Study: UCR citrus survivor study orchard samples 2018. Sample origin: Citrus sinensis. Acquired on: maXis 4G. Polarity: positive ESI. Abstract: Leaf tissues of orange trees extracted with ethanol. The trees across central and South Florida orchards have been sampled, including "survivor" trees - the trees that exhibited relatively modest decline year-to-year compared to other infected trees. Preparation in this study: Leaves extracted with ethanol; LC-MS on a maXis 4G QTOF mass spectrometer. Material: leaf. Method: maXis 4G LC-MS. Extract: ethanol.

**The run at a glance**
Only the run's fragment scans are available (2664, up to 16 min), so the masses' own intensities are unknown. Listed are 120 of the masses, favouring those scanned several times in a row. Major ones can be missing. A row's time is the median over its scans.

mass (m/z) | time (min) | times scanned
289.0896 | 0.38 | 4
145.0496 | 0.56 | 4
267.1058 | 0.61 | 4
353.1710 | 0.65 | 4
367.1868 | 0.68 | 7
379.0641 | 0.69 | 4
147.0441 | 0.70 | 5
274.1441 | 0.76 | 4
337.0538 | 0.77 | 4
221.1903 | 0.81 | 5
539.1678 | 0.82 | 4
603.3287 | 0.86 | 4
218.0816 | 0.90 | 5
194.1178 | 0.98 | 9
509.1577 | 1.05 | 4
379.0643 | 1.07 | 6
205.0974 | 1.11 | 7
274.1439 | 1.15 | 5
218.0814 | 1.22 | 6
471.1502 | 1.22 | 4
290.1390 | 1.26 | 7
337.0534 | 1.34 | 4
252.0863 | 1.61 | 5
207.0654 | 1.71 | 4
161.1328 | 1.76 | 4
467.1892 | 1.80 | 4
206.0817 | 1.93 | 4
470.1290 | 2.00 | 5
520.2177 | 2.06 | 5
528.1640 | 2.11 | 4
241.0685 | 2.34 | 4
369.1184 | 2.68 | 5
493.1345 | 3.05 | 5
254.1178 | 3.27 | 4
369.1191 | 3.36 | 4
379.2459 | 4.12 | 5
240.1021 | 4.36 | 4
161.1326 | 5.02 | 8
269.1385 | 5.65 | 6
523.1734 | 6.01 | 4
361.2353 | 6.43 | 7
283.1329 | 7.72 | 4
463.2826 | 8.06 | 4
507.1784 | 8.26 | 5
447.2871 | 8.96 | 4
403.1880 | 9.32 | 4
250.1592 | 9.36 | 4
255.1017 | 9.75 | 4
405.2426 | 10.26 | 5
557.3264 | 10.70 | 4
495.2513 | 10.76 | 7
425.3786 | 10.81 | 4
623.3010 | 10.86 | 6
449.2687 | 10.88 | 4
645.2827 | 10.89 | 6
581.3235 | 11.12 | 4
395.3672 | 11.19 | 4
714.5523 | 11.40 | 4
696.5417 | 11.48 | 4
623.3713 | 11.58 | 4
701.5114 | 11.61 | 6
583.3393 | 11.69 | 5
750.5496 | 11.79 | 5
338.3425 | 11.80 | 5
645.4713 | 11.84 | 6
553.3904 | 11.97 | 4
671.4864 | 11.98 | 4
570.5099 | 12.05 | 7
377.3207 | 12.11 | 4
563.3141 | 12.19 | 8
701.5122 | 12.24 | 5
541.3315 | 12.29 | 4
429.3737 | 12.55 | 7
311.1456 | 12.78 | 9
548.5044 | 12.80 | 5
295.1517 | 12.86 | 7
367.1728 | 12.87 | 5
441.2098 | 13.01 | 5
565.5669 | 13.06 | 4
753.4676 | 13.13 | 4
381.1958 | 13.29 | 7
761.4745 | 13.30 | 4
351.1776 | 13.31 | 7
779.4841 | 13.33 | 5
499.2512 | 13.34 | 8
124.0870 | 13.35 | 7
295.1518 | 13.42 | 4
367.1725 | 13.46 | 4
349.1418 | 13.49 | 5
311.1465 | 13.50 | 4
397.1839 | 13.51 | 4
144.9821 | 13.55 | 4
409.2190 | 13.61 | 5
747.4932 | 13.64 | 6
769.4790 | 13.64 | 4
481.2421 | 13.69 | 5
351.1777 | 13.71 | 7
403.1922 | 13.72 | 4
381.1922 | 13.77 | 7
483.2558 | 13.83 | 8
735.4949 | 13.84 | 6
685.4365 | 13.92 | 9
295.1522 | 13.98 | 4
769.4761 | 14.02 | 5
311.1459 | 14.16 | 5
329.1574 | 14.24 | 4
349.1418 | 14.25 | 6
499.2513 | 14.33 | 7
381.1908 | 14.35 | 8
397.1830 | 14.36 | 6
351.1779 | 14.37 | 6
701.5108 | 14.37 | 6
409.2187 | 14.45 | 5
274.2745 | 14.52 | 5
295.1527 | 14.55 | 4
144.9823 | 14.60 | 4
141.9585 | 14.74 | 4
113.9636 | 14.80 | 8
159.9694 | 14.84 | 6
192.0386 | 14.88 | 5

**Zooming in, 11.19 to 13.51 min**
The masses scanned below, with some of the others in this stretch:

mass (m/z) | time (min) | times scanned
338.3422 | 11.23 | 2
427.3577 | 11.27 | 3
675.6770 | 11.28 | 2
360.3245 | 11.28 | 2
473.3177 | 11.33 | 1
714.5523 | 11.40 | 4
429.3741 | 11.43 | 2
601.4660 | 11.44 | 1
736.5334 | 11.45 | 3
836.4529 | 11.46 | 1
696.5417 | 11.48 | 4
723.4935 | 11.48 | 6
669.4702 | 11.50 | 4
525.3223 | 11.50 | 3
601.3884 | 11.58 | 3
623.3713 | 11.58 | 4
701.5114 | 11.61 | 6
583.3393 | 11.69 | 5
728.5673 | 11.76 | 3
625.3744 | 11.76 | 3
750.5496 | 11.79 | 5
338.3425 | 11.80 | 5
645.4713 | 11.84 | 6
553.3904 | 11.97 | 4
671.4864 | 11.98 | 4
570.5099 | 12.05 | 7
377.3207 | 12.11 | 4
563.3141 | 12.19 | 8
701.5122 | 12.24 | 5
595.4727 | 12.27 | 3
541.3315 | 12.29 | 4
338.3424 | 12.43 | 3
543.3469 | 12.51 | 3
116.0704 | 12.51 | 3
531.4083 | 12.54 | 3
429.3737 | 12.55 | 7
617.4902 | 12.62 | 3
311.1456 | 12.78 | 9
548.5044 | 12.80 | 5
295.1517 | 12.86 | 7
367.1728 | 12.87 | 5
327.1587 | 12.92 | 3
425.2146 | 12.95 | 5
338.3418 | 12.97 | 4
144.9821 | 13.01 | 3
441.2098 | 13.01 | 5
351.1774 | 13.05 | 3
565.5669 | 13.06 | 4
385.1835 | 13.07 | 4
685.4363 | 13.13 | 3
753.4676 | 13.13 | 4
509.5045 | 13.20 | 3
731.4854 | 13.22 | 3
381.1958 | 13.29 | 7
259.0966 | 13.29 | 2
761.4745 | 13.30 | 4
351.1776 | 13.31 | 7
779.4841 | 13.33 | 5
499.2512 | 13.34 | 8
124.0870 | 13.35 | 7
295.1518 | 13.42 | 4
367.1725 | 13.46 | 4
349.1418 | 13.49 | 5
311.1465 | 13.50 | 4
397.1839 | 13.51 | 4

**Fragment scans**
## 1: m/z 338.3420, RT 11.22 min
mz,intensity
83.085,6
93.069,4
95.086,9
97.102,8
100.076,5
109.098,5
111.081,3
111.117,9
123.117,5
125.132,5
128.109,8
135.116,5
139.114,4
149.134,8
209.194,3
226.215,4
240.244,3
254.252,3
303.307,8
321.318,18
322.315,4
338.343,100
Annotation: Ion formula C22H44NO+; adduct and structure open.

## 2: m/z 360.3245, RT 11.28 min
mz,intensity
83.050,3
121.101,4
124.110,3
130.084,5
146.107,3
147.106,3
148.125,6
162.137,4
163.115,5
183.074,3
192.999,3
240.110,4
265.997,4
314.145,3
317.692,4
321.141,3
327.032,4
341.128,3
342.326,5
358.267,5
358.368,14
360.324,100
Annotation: Ion formula C22H43NNaO+; adduct and structure open. This ion alone may not settle the call.

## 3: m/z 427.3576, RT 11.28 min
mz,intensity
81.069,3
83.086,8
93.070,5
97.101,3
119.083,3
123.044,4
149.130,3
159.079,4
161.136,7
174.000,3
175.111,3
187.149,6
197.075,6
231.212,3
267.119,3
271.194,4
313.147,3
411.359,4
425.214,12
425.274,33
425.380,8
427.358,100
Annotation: Ion formula C29H47O2+; adduct and structure open. This scan alone may not settle the call.

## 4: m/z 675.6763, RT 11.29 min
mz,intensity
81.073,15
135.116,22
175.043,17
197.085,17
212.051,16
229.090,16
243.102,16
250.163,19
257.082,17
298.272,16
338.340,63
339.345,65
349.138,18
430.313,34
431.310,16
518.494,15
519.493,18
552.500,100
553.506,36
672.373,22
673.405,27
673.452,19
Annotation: Ion formula probably C44H87N2O2+. This scan alone may not settle the call. Much of the strong signal is not assigned to this ion.

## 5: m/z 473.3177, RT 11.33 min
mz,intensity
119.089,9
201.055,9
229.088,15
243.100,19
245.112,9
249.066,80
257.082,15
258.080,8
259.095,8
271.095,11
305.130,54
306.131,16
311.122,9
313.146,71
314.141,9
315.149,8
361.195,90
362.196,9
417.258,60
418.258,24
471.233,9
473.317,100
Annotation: Ion formula C29H46O3P+; adduct and structure open. This scan alone may not settle the call.

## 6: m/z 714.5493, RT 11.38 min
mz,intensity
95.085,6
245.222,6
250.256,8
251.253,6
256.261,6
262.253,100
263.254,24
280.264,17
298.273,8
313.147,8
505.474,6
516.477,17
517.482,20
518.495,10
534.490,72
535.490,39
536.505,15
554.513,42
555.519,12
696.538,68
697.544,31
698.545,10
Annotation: Tentatively the lipid HexCer 34:2;O3 (C40H75NO9, [M+H]+). Estimated probability 0.59.
Assigned peaks: 95.085: C7H11+ | 262.253: C18H32N+ | 280.264: C18H34NO+ | 298.273: C18H36NO2+ | 516.477: C34H62NO2+ | 517.482: C31H65O5+ | 534.490: C34H64NO3+ | 536.505: C34H66NO3+ | 554.513: C34H68NO4+ | 696.538: C40H74NO8+

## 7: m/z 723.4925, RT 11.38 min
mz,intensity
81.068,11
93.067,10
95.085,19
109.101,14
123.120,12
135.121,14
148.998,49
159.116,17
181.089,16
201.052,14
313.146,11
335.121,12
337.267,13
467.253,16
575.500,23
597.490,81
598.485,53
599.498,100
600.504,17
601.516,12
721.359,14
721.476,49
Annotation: Ion formula probably C39H73NaO8P+. This scan alone may not settle the call.

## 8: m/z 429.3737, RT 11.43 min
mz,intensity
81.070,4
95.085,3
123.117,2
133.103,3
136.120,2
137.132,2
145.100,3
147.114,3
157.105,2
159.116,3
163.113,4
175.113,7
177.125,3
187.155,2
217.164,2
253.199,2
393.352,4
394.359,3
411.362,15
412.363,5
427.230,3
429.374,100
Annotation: Ion formula C29H49O2+; adduct and structure open.

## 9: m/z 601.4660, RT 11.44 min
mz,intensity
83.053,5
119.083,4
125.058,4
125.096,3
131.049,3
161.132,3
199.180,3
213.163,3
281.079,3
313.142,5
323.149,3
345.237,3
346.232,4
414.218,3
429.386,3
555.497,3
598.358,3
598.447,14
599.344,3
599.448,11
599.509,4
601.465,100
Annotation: Formula: undetermined. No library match.

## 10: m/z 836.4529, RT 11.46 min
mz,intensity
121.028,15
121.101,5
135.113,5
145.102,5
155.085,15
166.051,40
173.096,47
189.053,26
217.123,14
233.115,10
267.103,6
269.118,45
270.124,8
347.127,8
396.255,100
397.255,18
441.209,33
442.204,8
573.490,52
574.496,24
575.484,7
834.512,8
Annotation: Low-mass fragments fit 155.085 C12H11+, 135.113 C5H15N2O2+, 121.101 C9H13+. Formula: undetermined. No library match.

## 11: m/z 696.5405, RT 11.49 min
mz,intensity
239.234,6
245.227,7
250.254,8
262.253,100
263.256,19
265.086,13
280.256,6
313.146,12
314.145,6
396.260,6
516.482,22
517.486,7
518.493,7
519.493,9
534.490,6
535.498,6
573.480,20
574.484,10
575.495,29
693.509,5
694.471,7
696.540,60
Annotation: Comes out with scan 6, and together they fit one molecule, C40H75NO9, as [M+H]+ there and [M+H-H2O]+ here. The ion is then C40H74NO8+.
Assigned peaks: 245.227: C18H29+ | 262.253: C18H32N+ | 265.086: C17H13O3+ | 396.260: C18H38NO8+ | 518.493: C34H64NO2+ | 519.493: C38H63+ | 696.540: C40H74NO8+ (precursor)

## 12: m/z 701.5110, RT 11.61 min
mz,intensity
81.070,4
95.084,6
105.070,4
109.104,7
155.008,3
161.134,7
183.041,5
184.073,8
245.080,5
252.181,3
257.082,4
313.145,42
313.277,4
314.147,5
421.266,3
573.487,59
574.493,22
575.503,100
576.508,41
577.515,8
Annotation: Likely formula C39H73O8P ([M+H]+, ion C39H74O8P+). Estimated probability 0.92. Likely class: Glycerophospholipids.
Assigned peaks: 183.041: C5H12O5P+ | 245.080: C14H13O4+ | 573.487: C37H65O4+ | 575.503: C37H67O4+

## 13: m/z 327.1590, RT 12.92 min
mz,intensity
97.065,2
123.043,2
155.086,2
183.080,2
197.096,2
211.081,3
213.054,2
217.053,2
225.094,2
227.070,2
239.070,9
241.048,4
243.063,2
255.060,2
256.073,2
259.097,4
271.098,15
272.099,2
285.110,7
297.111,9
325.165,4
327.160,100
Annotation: Ion formula C20H23O4+; adduct and structure open. This scan alone may not settle the call.

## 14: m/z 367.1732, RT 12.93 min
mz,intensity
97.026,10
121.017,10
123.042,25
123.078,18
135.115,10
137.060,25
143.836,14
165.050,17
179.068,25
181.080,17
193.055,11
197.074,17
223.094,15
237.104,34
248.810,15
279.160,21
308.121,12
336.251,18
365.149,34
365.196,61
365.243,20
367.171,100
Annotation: Ion formula probably C17H28NaO7+. This spectrum alone may not be enough to confirm it.

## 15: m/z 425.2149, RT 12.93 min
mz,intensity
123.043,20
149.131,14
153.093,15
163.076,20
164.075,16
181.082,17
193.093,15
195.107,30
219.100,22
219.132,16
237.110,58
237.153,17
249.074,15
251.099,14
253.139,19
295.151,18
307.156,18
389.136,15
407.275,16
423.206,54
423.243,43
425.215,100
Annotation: Ion formula probably C20H34NaO8+. This scan alone may not settle the call.

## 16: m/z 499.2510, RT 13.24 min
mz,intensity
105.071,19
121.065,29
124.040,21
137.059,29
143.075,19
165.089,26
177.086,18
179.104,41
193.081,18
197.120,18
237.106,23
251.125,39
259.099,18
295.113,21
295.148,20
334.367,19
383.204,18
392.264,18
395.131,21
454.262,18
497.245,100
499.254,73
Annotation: Low-mass fragments fit 121.065 C8H9O+. Formula: undetermined. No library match.

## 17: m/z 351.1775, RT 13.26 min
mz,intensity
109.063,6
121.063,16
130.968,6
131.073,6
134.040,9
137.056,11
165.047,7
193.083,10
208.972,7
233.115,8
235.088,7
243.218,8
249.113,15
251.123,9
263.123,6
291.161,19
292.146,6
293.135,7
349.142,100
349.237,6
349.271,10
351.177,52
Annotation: Ion formula probably C17H28NaO6+. This scan alone may not settle the call.

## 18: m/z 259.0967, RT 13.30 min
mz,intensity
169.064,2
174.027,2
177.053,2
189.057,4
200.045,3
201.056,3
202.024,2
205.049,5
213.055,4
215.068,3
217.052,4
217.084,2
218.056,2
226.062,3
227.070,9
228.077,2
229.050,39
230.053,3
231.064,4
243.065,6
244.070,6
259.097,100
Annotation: Ion formula C15H15O4+; adduct and structure open. This scan alone may not settle the call. Estimated probability 0.98.
Candidates for C15H14O4 [M+H]+, with the chance of each: 5-Methoxyseselin, COc1cc2c(c3oc(=O)ccc13)C=CC(C)(C)O2 0.09 | 4-methoxy-8,8-dimethylpyrano[2,3-f]chromen-2-one, COc1cc(=O)oc2c3c(ccc12)OC(C)(C)C=C3 0.08 | Alloxanthoxyletin, COc1cc2oc(=O)ccc2c2c1C=CC(C)(C)O2 0.07 | Xanthoxyletin, COc1c2c(cc3oc(=O)ccc13)OC(C)(C)C=C2 0.04 | not listed 0.72
Assigned peaks: 169.064: C12H9O+ | 205.049: C11H9O4+ | 213.055: C13H9O3+ | 227.070: C14H11O3+ | 229.050: C13H9O4+ | 243.065: C14H11O4+ | 259.097: C15H15O4+ (precursor)

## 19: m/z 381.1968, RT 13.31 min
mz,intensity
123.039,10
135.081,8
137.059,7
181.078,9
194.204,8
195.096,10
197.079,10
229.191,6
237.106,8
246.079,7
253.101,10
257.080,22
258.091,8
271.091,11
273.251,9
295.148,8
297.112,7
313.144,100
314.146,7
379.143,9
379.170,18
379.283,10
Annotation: Low-mass fragments fit 135.081 C9H11O+. Formula: undetermined. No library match.

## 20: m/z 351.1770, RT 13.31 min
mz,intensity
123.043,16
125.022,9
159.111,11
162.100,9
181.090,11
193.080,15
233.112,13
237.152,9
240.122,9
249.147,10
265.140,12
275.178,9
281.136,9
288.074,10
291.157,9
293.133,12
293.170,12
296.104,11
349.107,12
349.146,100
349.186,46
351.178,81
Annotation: Ion formula probably C17H28NaO6+. This scan alone may not settle the call. Much of the strong signal is not assigned to this ion.

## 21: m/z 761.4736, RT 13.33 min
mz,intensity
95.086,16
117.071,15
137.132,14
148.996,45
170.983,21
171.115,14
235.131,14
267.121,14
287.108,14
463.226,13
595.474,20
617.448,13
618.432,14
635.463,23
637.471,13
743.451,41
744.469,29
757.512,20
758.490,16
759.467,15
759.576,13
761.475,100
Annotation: Low-mass fragments fit 137.132 C10H17+, 95.086 C7H11+. Formula: undetermined. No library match.

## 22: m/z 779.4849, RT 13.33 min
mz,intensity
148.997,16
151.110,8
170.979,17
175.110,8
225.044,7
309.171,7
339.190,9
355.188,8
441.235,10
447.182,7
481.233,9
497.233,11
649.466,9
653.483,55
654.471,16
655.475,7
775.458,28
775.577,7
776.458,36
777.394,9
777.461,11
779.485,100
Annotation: Formula: undetermined. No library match.

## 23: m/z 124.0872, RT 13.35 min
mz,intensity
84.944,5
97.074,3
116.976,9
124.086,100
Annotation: Ion formula probably C6H10N3+.

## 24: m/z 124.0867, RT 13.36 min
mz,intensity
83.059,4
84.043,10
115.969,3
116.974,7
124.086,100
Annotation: Ion formula probably C6H10N3+. This scan alone may not settle the call.

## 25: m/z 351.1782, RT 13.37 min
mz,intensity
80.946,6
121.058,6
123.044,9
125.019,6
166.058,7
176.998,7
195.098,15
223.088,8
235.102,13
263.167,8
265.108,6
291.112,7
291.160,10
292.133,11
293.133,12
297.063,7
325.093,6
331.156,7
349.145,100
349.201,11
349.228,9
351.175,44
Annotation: Ion formula probably C17H28NaO6+. This scan alone may not settle the call. Much of the strong signal is not assigned to this ion.

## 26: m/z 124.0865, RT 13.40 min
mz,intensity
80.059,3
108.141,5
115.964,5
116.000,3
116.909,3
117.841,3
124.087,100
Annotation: Ion formula C6H10N3+; adduct and structure open. This scan alone may not settle the call.

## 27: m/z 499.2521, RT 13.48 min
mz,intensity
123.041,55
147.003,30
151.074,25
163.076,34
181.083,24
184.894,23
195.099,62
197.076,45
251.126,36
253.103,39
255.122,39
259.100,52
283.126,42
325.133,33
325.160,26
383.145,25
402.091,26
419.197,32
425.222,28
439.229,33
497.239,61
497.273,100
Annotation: Precursor loses C2H4O2 to 439.229. Formula: undetermined. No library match.

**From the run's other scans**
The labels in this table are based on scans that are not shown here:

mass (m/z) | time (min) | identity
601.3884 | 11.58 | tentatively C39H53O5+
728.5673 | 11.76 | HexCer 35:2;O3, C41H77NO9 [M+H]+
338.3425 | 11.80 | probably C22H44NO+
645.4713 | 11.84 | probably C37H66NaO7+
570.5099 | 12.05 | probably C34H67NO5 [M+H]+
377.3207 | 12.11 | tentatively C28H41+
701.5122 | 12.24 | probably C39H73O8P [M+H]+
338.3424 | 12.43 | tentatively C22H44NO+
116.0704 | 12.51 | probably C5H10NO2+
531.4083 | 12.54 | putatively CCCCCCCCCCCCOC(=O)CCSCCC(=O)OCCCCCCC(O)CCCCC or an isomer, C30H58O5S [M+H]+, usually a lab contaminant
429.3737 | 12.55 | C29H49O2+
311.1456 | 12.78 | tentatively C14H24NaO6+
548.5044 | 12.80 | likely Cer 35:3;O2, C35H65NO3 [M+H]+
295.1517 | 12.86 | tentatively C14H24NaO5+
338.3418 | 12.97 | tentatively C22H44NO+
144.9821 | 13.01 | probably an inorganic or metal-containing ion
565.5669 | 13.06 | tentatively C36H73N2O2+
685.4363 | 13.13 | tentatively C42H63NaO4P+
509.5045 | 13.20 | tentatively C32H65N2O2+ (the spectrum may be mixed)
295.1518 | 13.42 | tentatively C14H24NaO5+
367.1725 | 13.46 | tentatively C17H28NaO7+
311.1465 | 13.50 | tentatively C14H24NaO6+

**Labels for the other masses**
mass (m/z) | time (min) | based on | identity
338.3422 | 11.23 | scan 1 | probably C22H44NO+
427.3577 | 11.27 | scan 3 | probably C29H47O2+
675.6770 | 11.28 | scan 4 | tentatively C44H87N2O2+ (the spectrum may be mixed)
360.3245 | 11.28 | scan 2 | probably C22H43NNaO+
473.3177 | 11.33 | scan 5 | probably C29H46O3P+
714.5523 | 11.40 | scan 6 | tentatively HexCer 34:2;O3, C40H75NO9 [M+H]+
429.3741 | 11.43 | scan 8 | probably C29H49O2+
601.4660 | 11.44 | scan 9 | unknown
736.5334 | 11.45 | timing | probably [M+Na]+ of the molecule that gives 714.5523 (tentatively HexCer 34:2;O3)
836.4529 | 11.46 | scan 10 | unknown
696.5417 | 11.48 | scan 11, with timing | probably [M+H-H2O]+ of the molecule that gives 714.5523 (tentatively HexCer 34:2;O3)
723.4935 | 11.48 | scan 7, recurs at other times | tentatively C39H73NaO8P+ (perhaps background, or a peak's tail)
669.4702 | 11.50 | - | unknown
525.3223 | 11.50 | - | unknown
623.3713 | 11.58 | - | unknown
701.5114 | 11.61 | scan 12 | probably C39H73O8P [M+H]+
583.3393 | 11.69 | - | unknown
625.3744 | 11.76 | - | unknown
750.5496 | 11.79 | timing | probably [M+Na]+ of the molecule that gives 728.5673 (HexCer 35:2;O3)
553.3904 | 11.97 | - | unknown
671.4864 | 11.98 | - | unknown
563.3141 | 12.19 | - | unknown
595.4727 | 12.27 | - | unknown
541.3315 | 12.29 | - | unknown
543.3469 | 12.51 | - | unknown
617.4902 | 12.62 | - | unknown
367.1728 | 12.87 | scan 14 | tentatively C17H28NaO7+
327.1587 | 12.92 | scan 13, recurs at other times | probably C20H23O4+ (perhaps background, or a peak's tail)
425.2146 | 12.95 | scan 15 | tentatively C20H34NaO8+
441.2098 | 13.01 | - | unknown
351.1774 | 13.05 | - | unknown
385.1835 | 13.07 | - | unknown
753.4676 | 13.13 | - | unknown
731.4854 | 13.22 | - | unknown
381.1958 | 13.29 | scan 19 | unknown
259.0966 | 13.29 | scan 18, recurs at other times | probably C15H15O4+ (perhaps background, or a peak's tail)
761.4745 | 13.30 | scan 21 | unknown
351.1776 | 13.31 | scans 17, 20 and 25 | tentatively C17H28NaO6+
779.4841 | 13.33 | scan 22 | unknown
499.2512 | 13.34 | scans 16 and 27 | unknown
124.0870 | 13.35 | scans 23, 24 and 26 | tentatively C6H10N3+
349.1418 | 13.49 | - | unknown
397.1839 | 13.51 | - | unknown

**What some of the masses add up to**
- At 11.40 min, 3 masses probably come from one molecule, tentatively HexCer 34:2;O3 (C40H75NO9): 714.5523 [M+H]+, 736.5334 [M+Na]+ and 696.5417 [M+H-H2O]+.
- At 11.76 min, 2 masses probably come from one molecule, HexCer 35:2;O3 (C41H77NO9): 728.5673 [M+H]+ and 750.5496 [M+Na]+.